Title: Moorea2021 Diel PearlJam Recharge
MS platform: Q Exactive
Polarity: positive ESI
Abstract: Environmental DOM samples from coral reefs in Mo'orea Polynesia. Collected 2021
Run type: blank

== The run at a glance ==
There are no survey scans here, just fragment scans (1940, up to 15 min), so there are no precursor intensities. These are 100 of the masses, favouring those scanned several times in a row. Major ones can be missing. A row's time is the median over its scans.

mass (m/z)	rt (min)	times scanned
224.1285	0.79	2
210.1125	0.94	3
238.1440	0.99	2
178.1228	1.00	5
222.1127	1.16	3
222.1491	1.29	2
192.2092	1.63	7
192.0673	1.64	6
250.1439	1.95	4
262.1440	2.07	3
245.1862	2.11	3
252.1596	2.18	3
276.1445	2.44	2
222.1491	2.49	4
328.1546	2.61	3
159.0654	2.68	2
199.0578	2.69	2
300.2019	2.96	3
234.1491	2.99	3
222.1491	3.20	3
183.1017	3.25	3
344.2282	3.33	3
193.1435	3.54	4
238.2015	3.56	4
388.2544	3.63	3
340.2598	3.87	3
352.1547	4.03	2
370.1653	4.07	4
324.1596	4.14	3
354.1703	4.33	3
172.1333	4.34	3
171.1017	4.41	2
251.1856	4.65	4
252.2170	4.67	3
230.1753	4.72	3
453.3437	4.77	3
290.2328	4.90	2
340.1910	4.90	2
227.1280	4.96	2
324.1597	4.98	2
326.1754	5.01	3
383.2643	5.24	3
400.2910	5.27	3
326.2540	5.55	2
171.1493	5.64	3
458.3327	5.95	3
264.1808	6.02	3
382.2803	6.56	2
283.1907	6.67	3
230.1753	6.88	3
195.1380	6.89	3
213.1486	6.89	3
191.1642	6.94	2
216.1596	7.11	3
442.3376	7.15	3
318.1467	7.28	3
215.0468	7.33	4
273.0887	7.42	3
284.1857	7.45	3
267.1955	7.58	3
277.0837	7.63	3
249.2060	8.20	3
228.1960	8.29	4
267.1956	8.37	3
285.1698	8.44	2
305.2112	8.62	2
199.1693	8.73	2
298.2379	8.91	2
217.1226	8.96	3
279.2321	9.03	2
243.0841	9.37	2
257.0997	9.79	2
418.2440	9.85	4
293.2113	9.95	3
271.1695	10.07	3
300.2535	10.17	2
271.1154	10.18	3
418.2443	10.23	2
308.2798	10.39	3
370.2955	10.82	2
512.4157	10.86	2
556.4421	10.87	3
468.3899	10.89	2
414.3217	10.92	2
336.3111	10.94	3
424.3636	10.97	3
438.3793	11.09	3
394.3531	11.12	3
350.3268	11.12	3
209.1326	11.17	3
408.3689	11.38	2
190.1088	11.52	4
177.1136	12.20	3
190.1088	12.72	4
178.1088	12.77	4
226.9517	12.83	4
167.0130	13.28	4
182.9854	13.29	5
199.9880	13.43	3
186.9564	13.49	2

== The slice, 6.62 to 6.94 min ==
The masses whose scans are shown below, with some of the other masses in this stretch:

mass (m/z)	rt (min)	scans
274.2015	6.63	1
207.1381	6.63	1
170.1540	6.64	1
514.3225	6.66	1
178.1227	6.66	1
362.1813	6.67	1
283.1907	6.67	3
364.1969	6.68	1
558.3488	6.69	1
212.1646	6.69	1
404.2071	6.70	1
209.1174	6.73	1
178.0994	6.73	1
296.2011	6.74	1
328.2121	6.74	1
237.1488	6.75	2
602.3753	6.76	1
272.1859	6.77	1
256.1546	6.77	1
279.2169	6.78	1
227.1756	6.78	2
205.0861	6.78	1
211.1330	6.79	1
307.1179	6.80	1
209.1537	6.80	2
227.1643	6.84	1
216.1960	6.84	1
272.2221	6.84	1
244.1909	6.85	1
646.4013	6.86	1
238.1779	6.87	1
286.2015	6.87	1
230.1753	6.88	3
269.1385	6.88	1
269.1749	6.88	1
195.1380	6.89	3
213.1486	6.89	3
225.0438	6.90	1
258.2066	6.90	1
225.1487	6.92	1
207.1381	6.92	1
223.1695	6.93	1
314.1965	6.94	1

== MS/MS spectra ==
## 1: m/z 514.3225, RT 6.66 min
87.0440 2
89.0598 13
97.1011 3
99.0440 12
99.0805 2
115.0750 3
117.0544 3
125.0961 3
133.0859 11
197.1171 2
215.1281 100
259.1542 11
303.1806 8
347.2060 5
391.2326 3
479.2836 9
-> C23H48NO11+; most likely C23H44O11 as [M+NH4]+. No structure assigned. Confidence 0.86.
Possible structures for C23H44O11 [M+NH4]+ (probability): O=C(O)CCCCCCCC(=O)OCCOCCOCCOCCOCCOCCOCCO (in silico) (0.15); O=C(CCCCCCCC(=O)OCCOCCOCCOCCO)OCCOCCOCCO (in silico) (0.07); none of these (0.78)
Assigned peaks: 89.0598 C4H9O2+; 99.0440 C5H7O2+; 133.0859 C6H13O3+; 215.1281 C11H19O4+; 259.1542 C13H23O5+

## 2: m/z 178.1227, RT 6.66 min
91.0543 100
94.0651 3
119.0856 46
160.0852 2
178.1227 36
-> Composition C11H16NO+; not identified further. Confidence 0.98.
Assigned peaks: 91.0543 C7H7+ (C4H9NO lost); 119.0856 C9H11+ (C2H5NO lost); 178.1227 C11H16NO+ (precursor)

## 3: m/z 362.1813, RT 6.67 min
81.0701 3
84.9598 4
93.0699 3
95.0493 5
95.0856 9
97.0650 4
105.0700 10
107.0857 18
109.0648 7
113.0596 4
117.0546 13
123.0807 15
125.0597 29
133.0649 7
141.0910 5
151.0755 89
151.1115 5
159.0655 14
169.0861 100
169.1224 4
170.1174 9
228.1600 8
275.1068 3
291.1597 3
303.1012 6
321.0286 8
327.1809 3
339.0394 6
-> Ion formula probably C16H28NO8+. Confidence 0.79.
Assigned peaks: 95.0493 C6H7O+; 95.0856 C7H11+; 105.0700 C8H9+; 107.0857 C8H11+; 109.0648 C7H9O+; 113.0596 C6H9O2+; 117.0546 C5H9O3+; 123.0807 C8H11O+; 125.0597 C7H9O2+; 133.0649 C9H9O+; 141.0910 C8H13O2+; 151.0755 C9H11O2+; 151.1115 C10H15O+; 159.0655 C7H11O4+; 169.0861 C9H13O3+; 169.1224 C10H17O2+; 170.1174 C9H16NO2+; 228.1600 C12H22NO3+

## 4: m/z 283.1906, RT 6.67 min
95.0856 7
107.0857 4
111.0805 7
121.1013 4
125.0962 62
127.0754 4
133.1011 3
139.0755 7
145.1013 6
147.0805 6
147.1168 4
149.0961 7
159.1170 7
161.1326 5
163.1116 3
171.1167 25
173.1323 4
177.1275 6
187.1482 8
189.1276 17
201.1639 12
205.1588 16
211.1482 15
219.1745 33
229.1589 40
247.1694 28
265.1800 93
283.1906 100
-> C16H27O4+; most likely C16H26O4 as [M+H]+. No structure assigned. Confidence 0.95.
Assigned peaks: 95.0856 C7H11+; 111.0805 C7H11O+; 121.1013 C9H13+; 125.0962 C8H13O+; 127.0754 C7H11O2+; 139.0755 C8H11O2+; 145.1013 C11H13+; 147.0805 C10H11O+; 147.1168 C11H15+; 149.0961 C10H13O+; 161.1326 C12H17+; 171.1167 C13H15+; 173.1323 C13H17+; 177.1275 C12H17O+; 187.1482 C14H19+; 189.1276 C13H17O+; 201.1639 C15H21+; 205.1588 C14H21O+ (C2H6O3 lost); 211.1482 C16H19+; 219.1745 C15H23O+ (CH2O2 + H2O lost); 229.1589 C16H21O+ (3 H2O lost); 247.1694 C16H23O2+ (2 H2O lost); 265.1800 C16H25O3+ (H2O lost); 283.1906 C16H27O4+ (precursor)

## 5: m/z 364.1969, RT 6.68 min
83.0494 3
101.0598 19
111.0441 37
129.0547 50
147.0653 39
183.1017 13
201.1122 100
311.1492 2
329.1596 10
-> Tentatively 6-[4-(5-carboxypentanoyloxy)butoxy]-6-oxohexanoic acid, O=C(O)CCCCC(=O)OCCCCOC(=O)CCCCC(=O)O (C16H26O8, [M+NH4]+). Confidence 0.63. Likely class: Carboxylic acids and derivatives.
Possible structures for C16H26O8 [M+NH4]+ (probability): 6-[4-(5-carboxypentanoyloxy)butoxy]-6-oxohexanoic acid, O=C(O)CCCCC(=O)OCCCCOC(=O)CCCCC(=O)O (0.63); 6-[3-(5-carboxypentanoyloxy)butoxy]-6-oxohexanoic acid, CC(CCOC(=O)CCCCC(=O)O)OC(=O)CCCCC(=O)O (0.15); none of these (0.22)
Assigned peaks: 101.0598 C5H9O2+; 111.0441 C6H7O2+; 129.0547 C6H9O3+; 147.0653 C6H11O4+; 183.1017 C10H15O3+; 201.1122 C10H17O4+; 329.1596 C16H25O7+ (H2O + NH3 lost)

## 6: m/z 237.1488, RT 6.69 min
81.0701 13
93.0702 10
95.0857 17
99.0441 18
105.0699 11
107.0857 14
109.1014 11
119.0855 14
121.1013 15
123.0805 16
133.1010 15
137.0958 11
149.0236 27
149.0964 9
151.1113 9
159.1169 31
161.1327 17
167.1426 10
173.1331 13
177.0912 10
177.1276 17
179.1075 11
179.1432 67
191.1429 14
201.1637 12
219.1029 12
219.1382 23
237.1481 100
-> C14H21O3+; most likely C14H20O3 as [M+H]+. No structure assigned. Confidence 0.78.
Assigned peaks: 81.0701 C6H9+; 93.0702 C7H9+; 95.0857 C7H11+; 99.0441 C5H7O2+; 105.0699 C8H9+; 107.0857 C8H11+; 109.1014 C8H13+; 119.0855 C9H11+; 121.1013 C9H13+; 123.0805 C8H11O+; 133.1010 C10H13+; 137.0958 C9H13O+; 149.0964 C10H13O+ (C4H8O2 lost); 151.1113 C10H15O+ (C4H6O2 lost); 159.1169 C12H15+ (C2H6O3 lost); 161.1327 C12H17+ (C2H4O3 lost); 167.1426 C11H19O+ (C3H2O2 lost); 173.1331 C13H17+ (CH2O2 + H2O lost); 177.0912 C11H13O2+ (C3H8O lost); 177.1276 C12H17O+ (C2H4O2 lost); 179.1075 C11H15O2+ (C3H6O lost); 179.1432 C12H19O+ (C2H2O2 lost); 191.1429 C13H19O+ (CH2O2 lost); 219.1382 C14H19O2+ (H2O lost); 237.1481 C14H21O3+ (precursor)

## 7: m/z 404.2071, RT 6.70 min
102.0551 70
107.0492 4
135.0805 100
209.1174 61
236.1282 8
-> Composition C22H30NO6+; not identified further. Confidence 0.99. Likely class: Benzene and substituted derivatives.
Assigned peaks: 102.0551 C4H8NO2+; 135.0805 C9H11O+; 209.1174 C12H17O3+; 236.1282 C13H18NO3+

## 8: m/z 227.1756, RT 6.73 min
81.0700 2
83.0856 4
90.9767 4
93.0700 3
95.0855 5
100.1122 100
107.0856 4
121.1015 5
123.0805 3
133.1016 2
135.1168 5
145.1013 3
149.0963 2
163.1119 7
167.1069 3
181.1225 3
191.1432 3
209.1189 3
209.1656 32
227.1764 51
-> Composition C12H23N2O2+; not identified further. Confidence 1.00.
Assigned peaks: 95.0855 C7H11+; 100.1122 C6H14N+; 121.1015 C9H13+; 135.1168 C10H15+ (C2H8N2O2 lost); 163.1119 C11H15O+; 209.1656 C12H21N2O+ (H2O lost); 227.1764 C12H23N2O2+ (precursor)

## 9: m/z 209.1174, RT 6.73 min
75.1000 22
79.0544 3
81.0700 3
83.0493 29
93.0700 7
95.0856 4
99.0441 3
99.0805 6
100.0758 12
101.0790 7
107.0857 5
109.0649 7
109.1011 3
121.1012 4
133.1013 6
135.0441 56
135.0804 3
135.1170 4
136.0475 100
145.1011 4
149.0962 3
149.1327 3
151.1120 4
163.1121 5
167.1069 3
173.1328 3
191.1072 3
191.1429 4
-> Composition C12H17O3+; not identified further. May be an in-source fragment.

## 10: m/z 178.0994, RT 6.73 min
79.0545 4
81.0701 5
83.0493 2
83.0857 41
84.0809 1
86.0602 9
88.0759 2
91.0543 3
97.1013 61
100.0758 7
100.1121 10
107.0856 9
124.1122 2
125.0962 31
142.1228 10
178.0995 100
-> Tentatively 8-chlorooctanamide, NC(=O)CCCCCCCCl (C8H16ClNO, [M+H]+). Confidence 0.64. Likely class: Fatty Acyls.
Possible structures for C8H16ClNO [M+H]+ (probability): 8-chlorooctanamide, NC(=O)CCCCCCCCl (0.64); none of these (0.36)
Assigned peaks: 79.0545 C6H7+; 81.0701 C6H9+; 83.0857 C6H11+ (C2H6ClNO lost); 86.0602 C4H8NO+ (C4H9Cl lost); 97.1013 C7H13+ (CH4ClNO lost); 100.0758 C5H10NO+ (C3H7Cl lost); 100.1121 C6H14N+ (C2H3ClO lost); 142.1228 C8H16NO+ (HCl lost); 178.0995 C8H17ClNO+ (precursor)

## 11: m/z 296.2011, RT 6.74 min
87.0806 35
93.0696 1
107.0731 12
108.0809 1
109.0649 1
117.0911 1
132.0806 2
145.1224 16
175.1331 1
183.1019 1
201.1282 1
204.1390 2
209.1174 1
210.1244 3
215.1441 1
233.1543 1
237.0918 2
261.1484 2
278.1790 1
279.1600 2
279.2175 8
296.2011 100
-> Fragments with one fitting formula: 145.1224 C8H17O2+, 132.0806 C9H10N+, 87.0806 C5H11O+.

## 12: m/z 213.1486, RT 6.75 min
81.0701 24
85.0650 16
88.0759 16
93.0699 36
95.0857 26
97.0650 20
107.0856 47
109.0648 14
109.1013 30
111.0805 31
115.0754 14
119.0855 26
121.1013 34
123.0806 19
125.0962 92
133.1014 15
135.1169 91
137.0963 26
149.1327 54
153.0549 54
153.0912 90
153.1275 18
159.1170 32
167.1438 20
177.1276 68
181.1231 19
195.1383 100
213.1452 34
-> C12H21O3+; most likely C12H20O3 as [M+H]+. No structure assigned. Confidence 0.92.
Assigned peaks: 81.0701 C6H9+; 85.0650 C5H9O+; 93.0699 C7H9+; 95.0857 C7H11+; 97.0650 C6H9O+; 107.0856 C8H11+; 109.0648 C7H9O+; 109.1013 C8H13+; 111.0805 C7H11O+; 115.0754 C6H11O2+ (C6H10O lost); 119.0855 C9H11+; 121.1013 C9H13+ (C3H8O3 lost); 123.0806 C8H11O+ (C4H10O2 lost); 125.0962 C8H13O+ (C4H8O2 lost); 133.1014 C10H13+; 135.1169 C10H15+ (C2H6O3 lost); 137.0963 C9H13O+ (C3H8O2 lost); 149.1327 C11H17+ (CH2O2 + H2O lost); 153.0912 C9H13O2+ (C3H8O lost); 153.1275 C10H17O+ (C2H4O2 lost); 159.1170 C12H15+ (3 H2O lost); 167.1438 C11H19O+ (CH2O2 lost); 177.1276 C12H17O+ (2 H2O lost); 181.1231 C11H17O2+ (CH4O lost); 195.1383 C12H19O2+ (H2O lost)

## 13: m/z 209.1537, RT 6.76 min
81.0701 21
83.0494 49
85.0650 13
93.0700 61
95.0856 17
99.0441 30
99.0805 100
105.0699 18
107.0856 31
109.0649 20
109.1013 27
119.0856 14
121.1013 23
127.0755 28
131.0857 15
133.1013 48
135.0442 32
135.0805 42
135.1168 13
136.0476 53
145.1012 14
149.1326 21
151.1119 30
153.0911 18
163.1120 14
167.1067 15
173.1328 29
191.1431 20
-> C13H21O2+; most likely C13H20O2 as [M+H]+. No structure assigned. Confidence 0.95.
Assigned peaks: 81.0701 C6H9+; 83.0494 C5H7O+; 85.0650 C5H9O+; 93.0700 C7H9+; 95.0856 C7H11+; 99.0441 C5H7O2+; 99.0805 C6H11O+; 105.0699 C8H9+; 107.0856 C8H11+; 109.0649 C7H9O+; 109.1013 C8H13+; 119.0856 C9H11+ (C4H10O2 lost); 121.1013 C9H13+ (C4H8O2 lost); 127.0755 C7H11O2+ (C6H10 lost); 131.0857 C10H11+; 133.1013 C10H13+ (C3H8O2 lost); 135.0805 C9H11O+ (C4H10O lost); 135.1168 C10H15+ (C3H6O2 lost); 145.1012 C11H13+; 149.1326 C11H17+ (C2H4O2 lost); 151.1119 C10H15O+ (C3H6O lost); 153.0911 C9H13O2+ (C4H8 lost); 163.1120 C11H15O+ (C2H6O lost); 167.1067 C10H15O2+ (C3H6 lost); 173.1328 C13H17+ (2 H2O lost); 191.1431 C13H19O+ (H2O lost)

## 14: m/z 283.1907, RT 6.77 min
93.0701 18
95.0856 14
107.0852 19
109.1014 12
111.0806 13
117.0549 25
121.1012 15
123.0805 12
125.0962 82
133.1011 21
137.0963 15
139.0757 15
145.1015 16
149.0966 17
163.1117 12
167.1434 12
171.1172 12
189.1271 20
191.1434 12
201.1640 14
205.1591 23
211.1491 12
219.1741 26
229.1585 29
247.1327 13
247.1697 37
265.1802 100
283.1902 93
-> C16H27O4+; most likely C16H26O4 as [M+H]+. No structure assigned. Confidence 0.93.
Assigned peaks: 93.0701 C7H9+; 95.0856 C7H11+; 107.0852 C8H11+; 109.1014 C8H13+; 111.0806 C7H11O+; 117.0549 C5H9O3+; 121.1012 C9H13+; 123.0805 C8H11O+; 125.0962 C8H13O+; 133.1011 C10H13+; 137.0963 C9H13O+; 139.0757 C8H11O2+; 145.1015 C11H13+; 149.0966 C10H13O+; 163.1117 C11H15O+; 167.1434 C11H19O+; 171.1172 C13H15+; 189.1271 C13H17O+; 191.1434 C13H19O+ (C3H8O3 lost); 201.1640 C15H21+; 205.1591 C14H21O+ (C2H6O3 lost); 211.1491 C16H19+; 219.1741 C15H23O+ (CH2O2 + H2O lost); 229.1585 C16H21O+ (3 H2O lost); 247.1697 C16H23O2+ (2 H2O lost); 265.1802 C16H25O3+ (H2O lost); 283.1902 C16H27O4+ (precursor)

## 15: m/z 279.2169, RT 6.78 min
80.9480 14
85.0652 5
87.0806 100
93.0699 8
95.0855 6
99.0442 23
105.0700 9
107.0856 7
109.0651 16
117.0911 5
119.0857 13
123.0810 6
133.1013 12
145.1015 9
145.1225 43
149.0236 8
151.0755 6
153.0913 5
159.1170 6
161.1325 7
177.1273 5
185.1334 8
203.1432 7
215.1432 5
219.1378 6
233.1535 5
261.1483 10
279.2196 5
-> C14H31O5+; most likely C14H30O5 as [M+H]+. No structure assigned. Confidence 0.87. Likely class: Organooxygen compounds. A better scan would help confirm this.
Possible structures for C14H30O5 [M+H]+ (probability): CCOCC(C)OCC(C)OCC(C)OCC(C)O (0.18); 2-[2-[2-(2-ethoxypropoxy)propoxy]propoxy]propan-1-ol, CCOC(C)COC(C)COC(C)COC(C)CO (0.08); none of these (0.74)
Assigned peaks: 85.0652 C5H9O+; 87.0806 C5H11O+; 93.0699 C7H9+; 95.0855 C7H11+; 99.0442 C5H7O2+; 105.0700 C8H9+; 107.0856 C8H11+; 109.0651 C7H9O+; 117.0911 C6H13O2+; 119.0857 C9H11+; 123.0810 C8H11O+; 133.1013 C10H13+; 145.1015 C11H13+; 145.1225 C8H17O2+; 153.0913 C9H13O2+; 161.1325 C12H17+; 177.1273 C12H17O+; 279.2196 C14H31O5+ (precursor)

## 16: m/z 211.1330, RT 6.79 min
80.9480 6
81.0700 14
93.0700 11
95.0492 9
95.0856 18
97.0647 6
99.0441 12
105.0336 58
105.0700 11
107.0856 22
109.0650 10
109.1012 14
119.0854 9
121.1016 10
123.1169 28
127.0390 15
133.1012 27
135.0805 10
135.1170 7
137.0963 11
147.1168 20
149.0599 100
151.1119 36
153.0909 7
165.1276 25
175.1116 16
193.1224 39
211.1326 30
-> Composition C12H19O3+; not identified further. Confidence 1.00.
Assigned peaks: 81.0700 C6H9+; 93.0700 C7H9+; 95.0492 C6H7O+; 95.0856 C7H11+; 97.0647 C6H9O+; 99.0441 C5H7O2+; 105.0336 C7H5O+; 105.0700 C8H9+; 107.0856 C8H11+; 109.0650 C7H9O+; 109.1012 C8H13+; 119.0854 C9H11+ (C3H8O3 lost); 121.1016 C9H13+ (C3H6O3 lost); 123.1169 C9H15+ (C3H4O3 lost); 127.0390 C6H7O3+ (C6H12 lost); 133.1012 C10H13+ (C2H6O3 lost); 135.0805 C9H11O+ (C3H8O2 lost); 135.1170 C10H15+ (C2H4O3 lost); 137.0963 C9H13O+ (C3H6O2 lost); 147.1168 C11H15+ (CH2O2 + H2O lost); 149.0599 C9H9O2+; 151.1119 C10H15O+ (C2H4O2 lost); 153.0909 C9H13O2+ (C3H6O lost); 165.1276 C11H17O+ (CH2O2 lost); 175.1116 C12H15O+ (2 H2O lost); 193.1224 C12H17O2+ (H2O lost); 211.1326 C12H19O3+ (precursor)

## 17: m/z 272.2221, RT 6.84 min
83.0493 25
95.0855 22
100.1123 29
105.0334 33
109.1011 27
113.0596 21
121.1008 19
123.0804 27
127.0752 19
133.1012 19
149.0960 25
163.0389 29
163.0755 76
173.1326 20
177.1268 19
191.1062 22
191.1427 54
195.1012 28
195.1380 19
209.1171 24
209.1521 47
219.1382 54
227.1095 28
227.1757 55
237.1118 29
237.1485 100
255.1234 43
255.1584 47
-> Ion formula probably C15H30NO3+. Much of the strong signal is not assigned to this ion.

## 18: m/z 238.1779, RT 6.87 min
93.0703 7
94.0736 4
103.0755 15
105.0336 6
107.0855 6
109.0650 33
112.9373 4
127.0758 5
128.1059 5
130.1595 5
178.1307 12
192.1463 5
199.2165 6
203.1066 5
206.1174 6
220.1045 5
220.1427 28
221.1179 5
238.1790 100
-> C12H25NNaO2+; most likely C12H25NO2 as [M+Na]+. No structure assigned. This ion alone may not settle the call. Confidence 0.83.
Assigned peaks: 93.0703 C7H9+; 103.0755 C5H11O2+; 107.0855 C8H11+; 109.0650 C7H9O+; 127.0758 C7H11O2+; 130.1595 C8H20N+; 238.1790 C12H25NNaO2+ (precursor)

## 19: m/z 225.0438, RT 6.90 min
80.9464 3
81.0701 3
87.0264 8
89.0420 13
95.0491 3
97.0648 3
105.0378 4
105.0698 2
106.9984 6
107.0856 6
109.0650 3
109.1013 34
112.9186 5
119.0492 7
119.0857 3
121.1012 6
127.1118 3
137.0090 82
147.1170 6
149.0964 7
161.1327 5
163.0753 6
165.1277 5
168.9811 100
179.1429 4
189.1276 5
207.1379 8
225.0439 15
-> Precursor loses C4H8 to 168.9811.

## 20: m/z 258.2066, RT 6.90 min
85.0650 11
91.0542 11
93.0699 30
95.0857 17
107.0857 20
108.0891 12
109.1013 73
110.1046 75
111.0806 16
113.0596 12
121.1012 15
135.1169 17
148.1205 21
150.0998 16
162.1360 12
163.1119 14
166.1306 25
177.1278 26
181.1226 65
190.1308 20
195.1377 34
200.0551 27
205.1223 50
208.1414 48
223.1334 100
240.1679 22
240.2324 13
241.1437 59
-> C14H28NO3+; most likely C14H24O3 as [M+NH4]+. No structure assigned. Much of the strong signal is not assigned to this ion.

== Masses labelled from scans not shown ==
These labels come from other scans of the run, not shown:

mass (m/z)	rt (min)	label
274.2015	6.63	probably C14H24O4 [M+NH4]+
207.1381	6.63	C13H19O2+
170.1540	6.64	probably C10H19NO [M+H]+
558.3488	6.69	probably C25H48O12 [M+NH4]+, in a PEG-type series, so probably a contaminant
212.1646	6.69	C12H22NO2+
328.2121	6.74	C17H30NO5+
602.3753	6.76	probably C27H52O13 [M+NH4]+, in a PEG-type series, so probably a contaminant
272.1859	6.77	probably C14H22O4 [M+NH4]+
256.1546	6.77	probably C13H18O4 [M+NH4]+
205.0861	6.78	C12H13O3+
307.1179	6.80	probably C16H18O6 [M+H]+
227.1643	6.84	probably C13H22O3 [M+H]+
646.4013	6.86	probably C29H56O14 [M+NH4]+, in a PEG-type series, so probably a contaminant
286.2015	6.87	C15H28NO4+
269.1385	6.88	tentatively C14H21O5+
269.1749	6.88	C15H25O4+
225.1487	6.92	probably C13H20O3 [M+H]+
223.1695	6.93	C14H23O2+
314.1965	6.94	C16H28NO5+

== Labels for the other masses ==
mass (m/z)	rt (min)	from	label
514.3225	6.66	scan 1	probably C23H44O11 [M+NH4]+, in a PEG-type series, so probably a contaminant
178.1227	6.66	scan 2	C11H16NO+
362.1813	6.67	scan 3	tentatively C16H28NO8+
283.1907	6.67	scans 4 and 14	probably C16H26O4 [M+H]+
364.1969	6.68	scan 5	tentatively 6-[4-(5-carboxypentanoyloxy)butoxy]-6-oxohexanoic acid, C16H26O8 [M+NH4]+, usually a lab contaminant
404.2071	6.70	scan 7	C22H30NO6+
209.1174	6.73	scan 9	probably C12H17O3+
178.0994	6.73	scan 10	tentatively 8-chlorooctanamide, C8H16ClNO [M+H]+
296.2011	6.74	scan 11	unknown
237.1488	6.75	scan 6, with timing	probably [M+H-H2O]+ of the molecule that gives 272.1859 (C14H22O4)
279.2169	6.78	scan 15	probably C14H30O5 [M+H]+
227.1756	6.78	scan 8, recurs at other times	C12H23N2O2+ (perhaps background, or a peak's tail)
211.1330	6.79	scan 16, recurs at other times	C12H19O3+ (perhaps background, or a peak's tail)
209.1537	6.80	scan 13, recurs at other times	probably C13H20O2 [M+H]+ (perhaps background, or a peak's tail)
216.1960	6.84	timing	probably [M+H]+ of the molecule that gives 238.1779 (C12H25NO2)
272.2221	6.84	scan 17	tentatively C15H30NO3+ (the spectrum may be mixed)
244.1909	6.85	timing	probably [M+NH4]+ of the molecule that gives 227.1643 (C13H22O3)
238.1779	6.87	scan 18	probably C12H25NO2 [M+Na]+
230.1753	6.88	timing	probably [M+NH4]+ of the molecule that gives 213.1486 (C12H20O3)
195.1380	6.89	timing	probably [M+H-H2O]+ of the molecule that gives 213.1486 (C12H20O3)
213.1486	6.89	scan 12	probably C12H20O3 [M+H]+
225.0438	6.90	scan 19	unknown
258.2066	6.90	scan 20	probably C14H24O3 [M+NH4]+ (the spectrum may be mixed)
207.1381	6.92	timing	probably [M+H-H2O]+ of the molecule that gives 225.1487 (C13H20O3)

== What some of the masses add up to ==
- At 6.77 min, 2 masses probably come from one molecule, C14H22O4: 272.1859 [M+NH4]+ and 237.1488 [M+H-H2O]+.
- At 6.84 min, 2 masses probably come from one molecule, C13H22O3: 227.1643 [M+H]+ and 244.1909 [M+NH4]+.
- At 6.87 min, 2 masses probably come from one molecule, C12H25NO2: 238.1779 [M+Na]+ and 216.1960 [M+H]+.
- At 6.89 min, 3 masses probably come from one molecule, C12H20O3: 213.1486 [M+H]+, 230.1753 [M+NH4]+ and 195.1380 [M+H-H2O]+.
- At 6.92 min, 2 masses probably come from one molecule, C13H20O3: 225.1487 [M+H]+ and 207.1381 [M+H-H2O]+.